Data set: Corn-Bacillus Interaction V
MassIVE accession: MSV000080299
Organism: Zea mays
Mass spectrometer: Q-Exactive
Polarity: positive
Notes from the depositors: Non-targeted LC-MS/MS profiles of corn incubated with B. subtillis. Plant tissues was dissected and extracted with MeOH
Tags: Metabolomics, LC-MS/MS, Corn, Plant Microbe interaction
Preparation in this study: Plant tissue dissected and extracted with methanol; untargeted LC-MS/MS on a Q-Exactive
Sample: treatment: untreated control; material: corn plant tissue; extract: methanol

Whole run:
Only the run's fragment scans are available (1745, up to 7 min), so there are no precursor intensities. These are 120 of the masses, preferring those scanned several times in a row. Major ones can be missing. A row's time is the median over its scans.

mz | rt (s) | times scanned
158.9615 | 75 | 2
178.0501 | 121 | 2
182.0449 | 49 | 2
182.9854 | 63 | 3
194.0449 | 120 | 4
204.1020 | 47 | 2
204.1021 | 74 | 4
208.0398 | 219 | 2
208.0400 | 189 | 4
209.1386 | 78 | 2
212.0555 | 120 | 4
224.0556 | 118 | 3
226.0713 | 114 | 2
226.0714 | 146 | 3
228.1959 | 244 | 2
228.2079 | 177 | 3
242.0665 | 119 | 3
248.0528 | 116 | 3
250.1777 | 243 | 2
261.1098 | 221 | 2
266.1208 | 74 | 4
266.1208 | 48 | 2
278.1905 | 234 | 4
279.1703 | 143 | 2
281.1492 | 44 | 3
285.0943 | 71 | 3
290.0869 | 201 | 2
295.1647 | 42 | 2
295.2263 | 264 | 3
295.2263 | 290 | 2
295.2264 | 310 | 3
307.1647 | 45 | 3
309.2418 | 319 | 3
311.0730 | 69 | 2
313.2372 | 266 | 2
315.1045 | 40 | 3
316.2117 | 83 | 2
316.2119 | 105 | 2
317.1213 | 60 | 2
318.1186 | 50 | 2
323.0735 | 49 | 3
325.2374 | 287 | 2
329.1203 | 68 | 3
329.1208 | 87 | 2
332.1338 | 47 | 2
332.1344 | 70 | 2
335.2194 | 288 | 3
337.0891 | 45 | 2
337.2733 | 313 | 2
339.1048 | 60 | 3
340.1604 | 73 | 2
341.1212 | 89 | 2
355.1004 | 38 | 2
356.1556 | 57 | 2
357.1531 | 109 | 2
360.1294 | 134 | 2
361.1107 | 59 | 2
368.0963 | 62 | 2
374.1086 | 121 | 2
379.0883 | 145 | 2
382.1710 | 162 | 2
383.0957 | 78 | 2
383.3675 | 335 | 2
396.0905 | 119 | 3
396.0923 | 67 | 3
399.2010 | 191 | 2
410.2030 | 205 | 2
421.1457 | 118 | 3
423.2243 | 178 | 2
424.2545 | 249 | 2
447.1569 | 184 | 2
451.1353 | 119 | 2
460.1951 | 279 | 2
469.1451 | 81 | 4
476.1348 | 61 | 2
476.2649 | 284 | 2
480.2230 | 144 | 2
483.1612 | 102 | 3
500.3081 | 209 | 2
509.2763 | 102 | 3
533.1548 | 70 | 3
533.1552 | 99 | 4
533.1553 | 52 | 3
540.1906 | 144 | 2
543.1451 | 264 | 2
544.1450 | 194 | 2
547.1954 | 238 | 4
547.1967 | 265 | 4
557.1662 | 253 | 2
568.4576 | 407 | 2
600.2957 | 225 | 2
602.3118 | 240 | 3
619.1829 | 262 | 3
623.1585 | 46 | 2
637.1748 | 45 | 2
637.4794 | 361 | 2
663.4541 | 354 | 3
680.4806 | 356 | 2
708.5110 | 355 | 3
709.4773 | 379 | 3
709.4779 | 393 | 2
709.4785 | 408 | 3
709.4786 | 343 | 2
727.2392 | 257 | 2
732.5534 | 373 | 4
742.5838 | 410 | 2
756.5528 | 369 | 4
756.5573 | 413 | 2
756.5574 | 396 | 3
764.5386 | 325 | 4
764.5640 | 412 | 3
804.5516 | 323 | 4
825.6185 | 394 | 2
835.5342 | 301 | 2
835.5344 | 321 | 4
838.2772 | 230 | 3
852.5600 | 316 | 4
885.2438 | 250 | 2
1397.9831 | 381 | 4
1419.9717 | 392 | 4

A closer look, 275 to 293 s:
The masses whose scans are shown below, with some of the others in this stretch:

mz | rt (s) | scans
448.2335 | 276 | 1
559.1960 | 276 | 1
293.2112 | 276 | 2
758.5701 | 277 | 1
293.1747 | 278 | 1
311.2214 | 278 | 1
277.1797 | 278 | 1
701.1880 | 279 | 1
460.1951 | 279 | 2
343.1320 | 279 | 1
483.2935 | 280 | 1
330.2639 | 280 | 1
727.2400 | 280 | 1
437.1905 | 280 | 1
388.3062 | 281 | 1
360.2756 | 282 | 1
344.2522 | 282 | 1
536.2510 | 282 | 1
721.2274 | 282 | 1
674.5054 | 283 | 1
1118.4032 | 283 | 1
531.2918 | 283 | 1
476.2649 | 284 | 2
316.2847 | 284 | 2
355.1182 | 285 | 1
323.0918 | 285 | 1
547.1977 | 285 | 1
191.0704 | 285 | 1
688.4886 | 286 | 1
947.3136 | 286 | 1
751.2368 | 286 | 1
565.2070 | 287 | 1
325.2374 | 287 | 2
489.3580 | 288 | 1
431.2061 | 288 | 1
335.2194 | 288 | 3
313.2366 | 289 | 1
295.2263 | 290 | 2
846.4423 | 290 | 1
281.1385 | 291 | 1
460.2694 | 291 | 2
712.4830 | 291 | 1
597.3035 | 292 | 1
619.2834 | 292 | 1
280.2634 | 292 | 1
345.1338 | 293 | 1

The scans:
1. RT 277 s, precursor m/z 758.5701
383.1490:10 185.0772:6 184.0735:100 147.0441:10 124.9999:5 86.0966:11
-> Fragments: 184.0735 C5H15NO4P+, 147.0441 C9H7O2+, 86.0966 C5H12N+. Level 3: PC 34:2 | C42H80NO8P | [M+H]+.

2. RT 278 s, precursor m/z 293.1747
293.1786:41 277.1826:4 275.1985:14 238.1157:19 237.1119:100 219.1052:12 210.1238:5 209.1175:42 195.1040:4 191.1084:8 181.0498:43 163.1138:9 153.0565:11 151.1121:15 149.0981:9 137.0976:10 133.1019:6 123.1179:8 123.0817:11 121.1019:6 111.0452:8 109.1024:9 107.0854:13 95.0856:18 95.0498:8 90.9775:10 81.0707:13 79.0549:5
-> Fragment formulas: 237.1119 C13H17O4+, 181.0498 C9H9O4+. Ion formula probably C17H25O4+.

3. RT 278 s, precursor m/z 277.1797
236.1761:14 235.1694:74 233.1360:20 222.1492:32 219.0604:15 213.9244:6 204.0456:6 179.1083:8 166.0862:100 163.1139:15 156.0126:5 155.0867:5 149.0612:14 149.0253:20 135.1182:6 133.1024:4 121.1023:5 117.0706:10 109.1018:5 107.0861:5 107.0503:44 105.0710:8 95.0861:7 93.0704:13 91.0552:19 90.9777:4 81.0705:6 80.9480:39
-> Mass differences fit C2H2O to 235.1694. Fragments with one fitting formula: 117.0706 C9H9+, 95.0861 C7H11+, 93.0704 C7H9+, 81.0705 C6H9+.

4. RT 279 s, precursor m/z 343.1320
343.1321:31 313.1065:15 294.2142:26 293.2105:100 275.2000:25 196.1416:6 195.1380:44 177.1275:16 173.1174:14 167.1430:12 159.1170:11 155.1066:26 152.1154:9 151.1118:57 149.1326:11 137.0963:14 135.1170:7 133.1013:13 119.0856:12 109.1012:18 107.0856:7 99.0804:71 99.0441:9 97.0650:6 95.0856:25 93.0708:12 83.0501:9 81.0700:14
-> Fragments with one fitting formula: 155.1066 C9H15O2+, 151.1118 C10H15O+, 109.1012 C8H13+, 99.0804 C6H11O+, 95.0856 C7H11+.

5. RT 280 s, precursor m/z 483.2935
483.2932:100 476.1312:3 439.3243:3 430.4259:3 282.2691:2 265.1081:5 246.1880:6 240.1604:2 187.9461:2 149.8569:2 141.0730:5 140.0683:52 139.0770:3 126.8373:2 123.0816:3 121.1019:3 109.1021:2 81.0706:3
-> Ion formula probably C24H44NaO8+. This ion alone may not settle the call.

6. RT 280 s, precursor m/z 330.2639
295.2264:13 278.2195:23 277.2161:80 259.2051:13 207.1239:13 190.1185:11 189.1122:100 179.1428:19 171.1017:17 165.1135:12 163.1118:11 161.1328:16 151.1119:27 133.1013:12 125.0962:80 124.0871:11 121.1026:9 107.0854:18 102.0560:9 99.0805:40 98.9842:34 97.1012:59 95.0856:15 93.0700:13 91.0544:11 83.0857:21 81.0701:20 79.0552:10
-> Fragments: 277.2161 C18H29O2+, 189.1122 C9H17O4+, 125.0962 C8H13O+, 97.1012 C7H13+. Likely formula C18H32O4 ([M+NH4]+, ion C18H36NO4+). Likely class: Fatty Acyls.

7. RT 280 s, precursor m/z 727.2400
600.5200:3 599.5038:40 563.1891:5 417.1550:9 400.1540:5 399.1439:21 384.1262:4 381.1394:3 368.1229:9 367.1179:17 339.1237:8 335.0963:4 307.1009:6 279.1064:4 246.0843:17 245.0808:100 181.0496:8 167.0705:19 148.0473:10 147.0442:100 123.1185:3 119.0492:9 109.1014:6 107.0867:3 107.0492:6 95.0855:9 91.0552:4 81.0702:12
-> Peaks explained: 399.1439 C22H23O7+, 367.1179 C21H19O6+, 245.0808 C14H13O4+, 167.0705 C9H11O3+, 147.0442 C9H7O2+, 81.0702 C6H9+. Likely formula C40H38O13 ([M+H]+, ion C40H39O13+).
Candidates for C40H38O13 [M+H]+, with the chance of each: COc1cc(C2OC(c3cc(OC)c(O)c(OC)c3)C(COC(=O)C=Cc3ccc(O)cc3)C2COC(=O)C=Cc2ccc(O)cc2)cc(C=O)c1O (0.10) | none of these (0.90)

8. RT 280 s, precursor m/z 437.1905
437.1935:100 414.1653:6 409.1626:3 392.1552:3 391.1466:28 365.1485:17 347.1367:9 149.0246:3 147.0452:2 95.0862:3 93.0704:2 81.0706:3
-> Fragments with one fitting formula: 95.0862 C7H11+, 93.0704 C7H9+, 81.0706 C6H9+.

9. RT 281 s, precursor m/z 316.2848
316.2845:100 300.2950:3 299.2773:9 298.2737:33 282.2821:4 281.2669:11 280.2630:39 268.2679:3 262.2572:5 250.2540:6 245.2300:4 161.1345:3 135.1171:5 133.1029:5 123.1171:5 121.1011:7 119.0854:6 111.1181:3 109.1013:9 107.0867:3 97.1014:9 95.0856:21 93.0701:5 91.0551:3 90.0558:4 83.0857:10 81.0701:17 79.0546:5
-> Assigned ions: 298.2737 C18H36NO2+, 280.2630 C18H34NO+, 95.0856 C7H11+, 81.0701 C6H9+. Likely formula C18H37NO3 ([M+H]+, ion C18H38NO3+).

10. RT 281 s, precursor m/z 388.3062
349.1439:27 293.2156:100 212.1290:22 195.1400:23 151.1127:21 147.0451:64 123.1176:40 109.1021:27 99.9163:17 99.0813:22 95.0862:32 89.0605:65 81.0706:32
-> Fragments: 147.0451 C9H7O2+, 123.1176 C9H15+, 95.0862 C7H11+, 81.0706 C6H9+. Ion formula probably C21H42NO5+.

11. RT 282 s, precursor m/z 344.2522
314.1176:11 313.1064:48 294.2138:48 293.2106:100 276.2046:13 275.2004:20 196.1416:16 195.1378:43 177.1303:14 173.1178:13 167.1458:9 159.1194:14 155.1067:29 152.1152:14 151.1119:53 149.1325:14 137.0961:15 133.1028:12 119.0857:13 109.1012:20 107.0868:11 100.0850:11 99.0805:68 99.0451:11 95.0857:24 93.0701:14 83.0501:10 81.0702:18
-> Fragments with one fitting formula: 137.0961 C9H13O+, 109.1012 C8H13+, 99.0805 C6H11O+, 95.0857 C7H11+, 81.0702 C6H9+.

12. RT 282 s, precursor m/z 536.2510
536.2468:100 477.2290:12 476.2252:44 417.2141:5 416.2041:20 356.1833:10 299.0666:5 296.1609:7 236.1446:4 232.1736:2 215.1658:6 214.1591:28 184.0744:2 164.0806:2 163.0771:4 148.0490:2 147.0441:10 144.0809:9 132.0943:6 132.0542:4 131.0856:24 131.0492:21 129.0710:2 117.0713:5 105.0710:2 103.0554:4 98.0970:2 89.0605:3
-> Fragments with one fitting formula: 144.0809 C10H10N+, 131.0856 C10H11+, 89.0605 C4H9O2+.

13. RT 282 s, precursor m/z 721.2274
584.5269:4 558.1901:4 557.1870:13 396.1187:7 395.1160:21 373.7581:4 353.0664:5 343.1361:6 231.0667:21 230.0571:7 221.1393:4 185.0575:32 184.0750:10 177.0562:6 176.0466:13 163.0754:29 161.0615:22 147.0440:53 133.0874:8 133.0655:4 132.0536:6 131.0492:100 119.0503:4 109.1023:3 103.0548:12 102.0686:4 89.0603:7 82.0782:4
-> Tentatively Dadahol A, COc1cc(C(O)C(COC(=O)C=Cc2ccc(O)cc2)Oc2c(OC)cc(C=CCOC(=O)C=Cc3ccc(O)cc3)cc2OC)ccc1O (C39H38O12, [M+Na]+). A better scan would help confirm this.
Candidates for C39H38O12 [M+Na]+, with the chance of each: Dadahol A, COc1cc(C(O)C(COC(=O)C=Cc2ccc(O)cc2)Oc2c(OC)cc(C=CCOC(=O)C=Cc3ccc(O)cc3)cc2OC)ccc1O (0.53) | none of these (0.47)

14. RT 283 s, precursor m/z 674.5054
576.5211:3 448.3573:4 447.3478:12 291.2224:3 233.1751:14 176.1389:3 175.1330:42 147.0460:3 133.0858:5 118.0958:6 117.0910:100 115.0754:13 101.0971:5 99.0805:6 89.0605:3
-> Likely PPG (11), CC(O)COC(C)COC(C)COC(C)COC(C)COC(C)COC(C)COC(C)COC(C)COC(C)COC(C)CO (C33H68O12, [M+NH4]+). Likely class: Organooxygen compounds.
Candidates for C33H68O12 [M+NH4]+, with the chance of each: PPG (11), CC(O)COC(C)COC(C)COC(C)COC(C)COC(C)COC(C)COC(C)COC(C)COC(C)COC(C)CO (0.70) | none of these (0.30)

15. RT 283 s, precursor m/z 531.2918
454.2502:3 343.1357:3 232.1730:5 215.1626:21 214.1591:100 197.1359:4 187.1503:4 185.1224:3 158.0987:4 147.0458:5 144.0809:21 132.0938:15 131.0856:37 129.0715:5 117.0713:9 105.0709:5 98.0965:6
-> Fragments with one fitting formula: 144.0809 C10H10N+, 131.0856 C10H11+, 98.0965 C6H12N+.

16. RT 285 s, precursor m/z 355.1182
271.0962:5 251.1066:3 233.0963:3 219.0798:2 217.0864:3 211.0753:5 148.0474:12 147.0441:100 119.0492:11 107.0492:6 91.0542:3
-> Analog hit: Bisdemethoxycurcumin | O=C(C=Cc1ccc(O)cc1)CC(=O)C=Cc1ccc(O)cc1 | [M+H]+ | delta +46.0055 | +CH2O2. That gives C20H18O6 ([M+H]+). The link is tentative.

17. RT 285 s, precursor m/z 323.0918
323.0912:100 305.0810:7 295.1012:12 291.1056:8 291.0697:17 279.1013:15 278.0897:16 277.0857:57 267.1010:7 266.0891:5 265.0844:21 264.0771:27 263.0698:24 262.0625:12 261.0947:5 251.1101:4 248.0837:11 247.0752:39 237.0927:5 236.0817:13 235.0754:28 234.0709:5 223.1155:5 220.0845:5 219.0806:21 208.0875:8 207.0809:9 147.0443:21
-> Ion formula C19H15O5+; adduct and structure open.

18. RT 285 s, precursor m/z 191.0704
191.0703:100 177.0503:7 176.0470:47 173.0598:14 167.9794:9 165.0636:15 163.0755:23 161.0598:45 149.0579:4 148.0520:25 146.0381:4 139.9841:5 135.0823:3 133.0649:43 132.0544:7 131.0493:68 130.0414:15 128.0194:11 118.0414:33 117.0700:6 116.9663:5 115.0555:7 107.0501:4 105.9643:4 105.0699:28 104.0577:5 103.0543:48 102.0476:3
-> Peaks explained: 161.0598 C10H9O2+, 133.0649 C9H9O+, 131.0493 C9H7O+, 103.0543 C8H7+. Ion formula C11H11O3+; adduct and structure open.

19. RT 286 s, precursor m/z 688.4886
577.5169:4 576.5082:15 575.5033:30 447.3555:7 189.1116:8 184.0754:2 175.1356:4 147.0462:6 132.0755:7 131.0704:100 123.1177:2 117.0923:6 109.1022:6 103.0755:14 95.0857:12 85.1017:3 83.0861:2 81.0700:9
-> Fragments with one fitting formula: 131.0704 C6H11O3+, 103.0755 C5H11O2+, 95.0857 C7H11+, 81.0700 C6H9+.

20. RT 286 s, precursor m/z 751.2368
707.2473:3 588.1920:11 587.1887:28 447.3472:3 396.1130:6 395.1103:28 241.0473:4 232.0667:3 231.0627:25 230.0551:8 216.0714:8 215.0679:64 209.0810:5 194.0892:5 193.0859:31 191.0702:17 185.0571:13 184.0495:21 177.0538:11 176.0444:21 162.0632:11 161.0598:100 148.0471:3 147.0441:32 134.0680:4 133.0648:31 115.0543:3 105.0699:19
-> Assigned ions: 215.0679 C11H12NaO3+, 161.0598 C10H9O2+, 147.0441 C9H7O2+. Likely formula C40H40O13 ([M+Na]+, ion C40H40NaO13+).

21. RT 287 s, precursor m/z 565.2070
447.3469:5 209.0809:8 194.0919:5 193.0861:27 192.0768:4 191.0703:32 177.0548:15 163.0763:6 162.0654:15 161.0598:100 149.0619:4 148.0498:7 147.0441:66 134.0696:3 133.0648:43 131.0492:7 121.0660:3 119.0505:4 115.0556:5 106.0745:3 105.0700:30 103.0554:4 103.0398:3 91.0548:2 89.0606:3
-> Fragments: 161.0598 C10H9O2+, 147.0441 C9H7O2+. Ion formula probably C31H33O10+.
Candidates, with the chance of each: COc1cc(C(O)C(C)Oc2c(OC)cc(C=CCOC(=O)C=Cc3ccc(O)cc3)cc2OC)cc2c1OCO2 as [M+H]+ (in silico) (0.08) | COc1cc(C(O)C(COC(=O)C=Cc2ccc(O)cc2)Oc2c(OC)cc(C=CCO)cc2OC)cc(OC)c1O as [M+H-H2O]+ (in silico) (0.03) | none of these (0.89)

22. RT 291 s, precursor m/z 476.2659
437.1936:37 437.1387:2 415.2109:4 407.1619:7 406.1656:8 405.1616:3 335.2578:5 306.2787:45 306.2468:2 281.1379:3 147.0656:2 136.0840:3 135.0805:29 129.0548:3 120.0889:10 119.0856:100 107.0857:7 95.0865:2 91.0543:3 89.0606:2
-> Fragments with one fitting formula: 135.0805 C9H11O+, 119.0856 C9H11+, 107.0857 C8H11+.

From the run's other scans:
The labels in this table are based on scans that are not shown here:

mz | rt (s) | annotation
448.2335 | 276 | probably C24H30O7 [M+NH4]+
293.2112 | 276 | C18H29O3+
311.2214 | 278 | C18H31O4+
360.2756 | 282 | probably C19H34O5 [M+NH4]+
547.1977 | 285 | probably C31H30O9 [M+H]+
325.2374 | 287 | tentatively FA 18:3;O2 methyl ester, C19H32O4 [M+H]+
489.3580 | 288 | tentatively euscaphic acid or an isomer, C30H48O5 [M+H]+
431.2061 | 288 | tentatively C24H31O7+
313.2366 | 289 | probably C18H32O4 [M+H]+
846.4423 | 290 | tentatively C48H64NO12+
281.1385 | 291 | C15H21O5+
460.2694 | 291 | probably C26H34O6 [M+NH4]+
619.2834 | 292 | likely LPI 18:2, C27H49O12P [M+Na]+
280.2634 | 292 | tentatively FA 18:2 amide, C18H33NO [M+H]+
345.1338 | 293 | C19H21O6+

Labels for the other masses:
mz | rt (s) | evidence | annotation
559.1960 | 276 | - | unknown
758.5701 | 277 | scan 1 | PC 34:2, C42H80NO8P [M+H]+
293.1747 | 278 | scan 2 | tentatively C17H25O4+
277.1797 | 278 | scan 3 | unknown
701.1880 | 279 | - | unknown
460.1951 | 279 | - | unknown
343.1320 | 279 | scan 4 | unknown
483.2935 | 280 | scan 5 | tentatively C24H44NaO8+
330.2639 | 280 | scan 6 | probably C18H32O4 [M+NH4]+
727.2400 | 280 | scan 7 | probably C40H38O13 [M+H]+
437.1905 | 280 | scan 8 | unknown
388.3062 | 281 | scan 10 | tentatively C21H42NO5+
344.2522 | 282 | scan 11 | unknown
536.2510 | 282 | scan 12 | unknown
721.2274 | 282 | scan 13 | tentatively Dadahol A, C39H38O12 [M+Na]+
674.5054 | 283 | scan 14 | likely PPG (11), C33H68O12 [M+NH4]+, usually a lab contaminant
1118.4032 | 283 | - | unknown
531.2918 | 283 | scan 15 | unknown
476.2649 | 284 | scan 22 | unknown
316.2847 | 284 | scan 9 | probably C18H37NO3 [M+H]+
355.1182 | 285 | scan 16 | probably C20H18O6 [M+H]+
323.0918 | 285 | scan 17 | C19H15O5+
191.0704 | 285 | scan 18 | C11H11O3+
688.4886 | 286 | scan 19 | unknown
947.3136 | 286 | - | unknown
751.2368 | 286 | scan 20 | probably C40H40O13 [M+Na]+
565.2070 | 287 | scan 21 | tentatively C31H33O10+
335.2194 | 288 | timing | probably [M+Na]+ of the molecule that gives 313.2366 (C18H32O4)
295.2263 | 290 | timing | probably [M+H-H2O]+ of the molecule that gives 313.2366 (C18H32O4)
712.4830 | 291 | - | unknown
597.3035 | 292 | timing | probably [M+H]+ of the molecule that gives 619.2834 (likely LPI 18:2)

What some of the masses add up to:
- At 289 s, 3 masses probably come from one molecule, C18H32O4: 313.2366 [M+H]+, 335.2194 [M+Na]+ and 295.2263 [M+H-H2O]+.
- At 292 s, 2 masses probably come from one molecule, likely LPI 18:2 (C27H49O12P): 619.2834 [M+Na]+ and 597.3035 [M+H]+.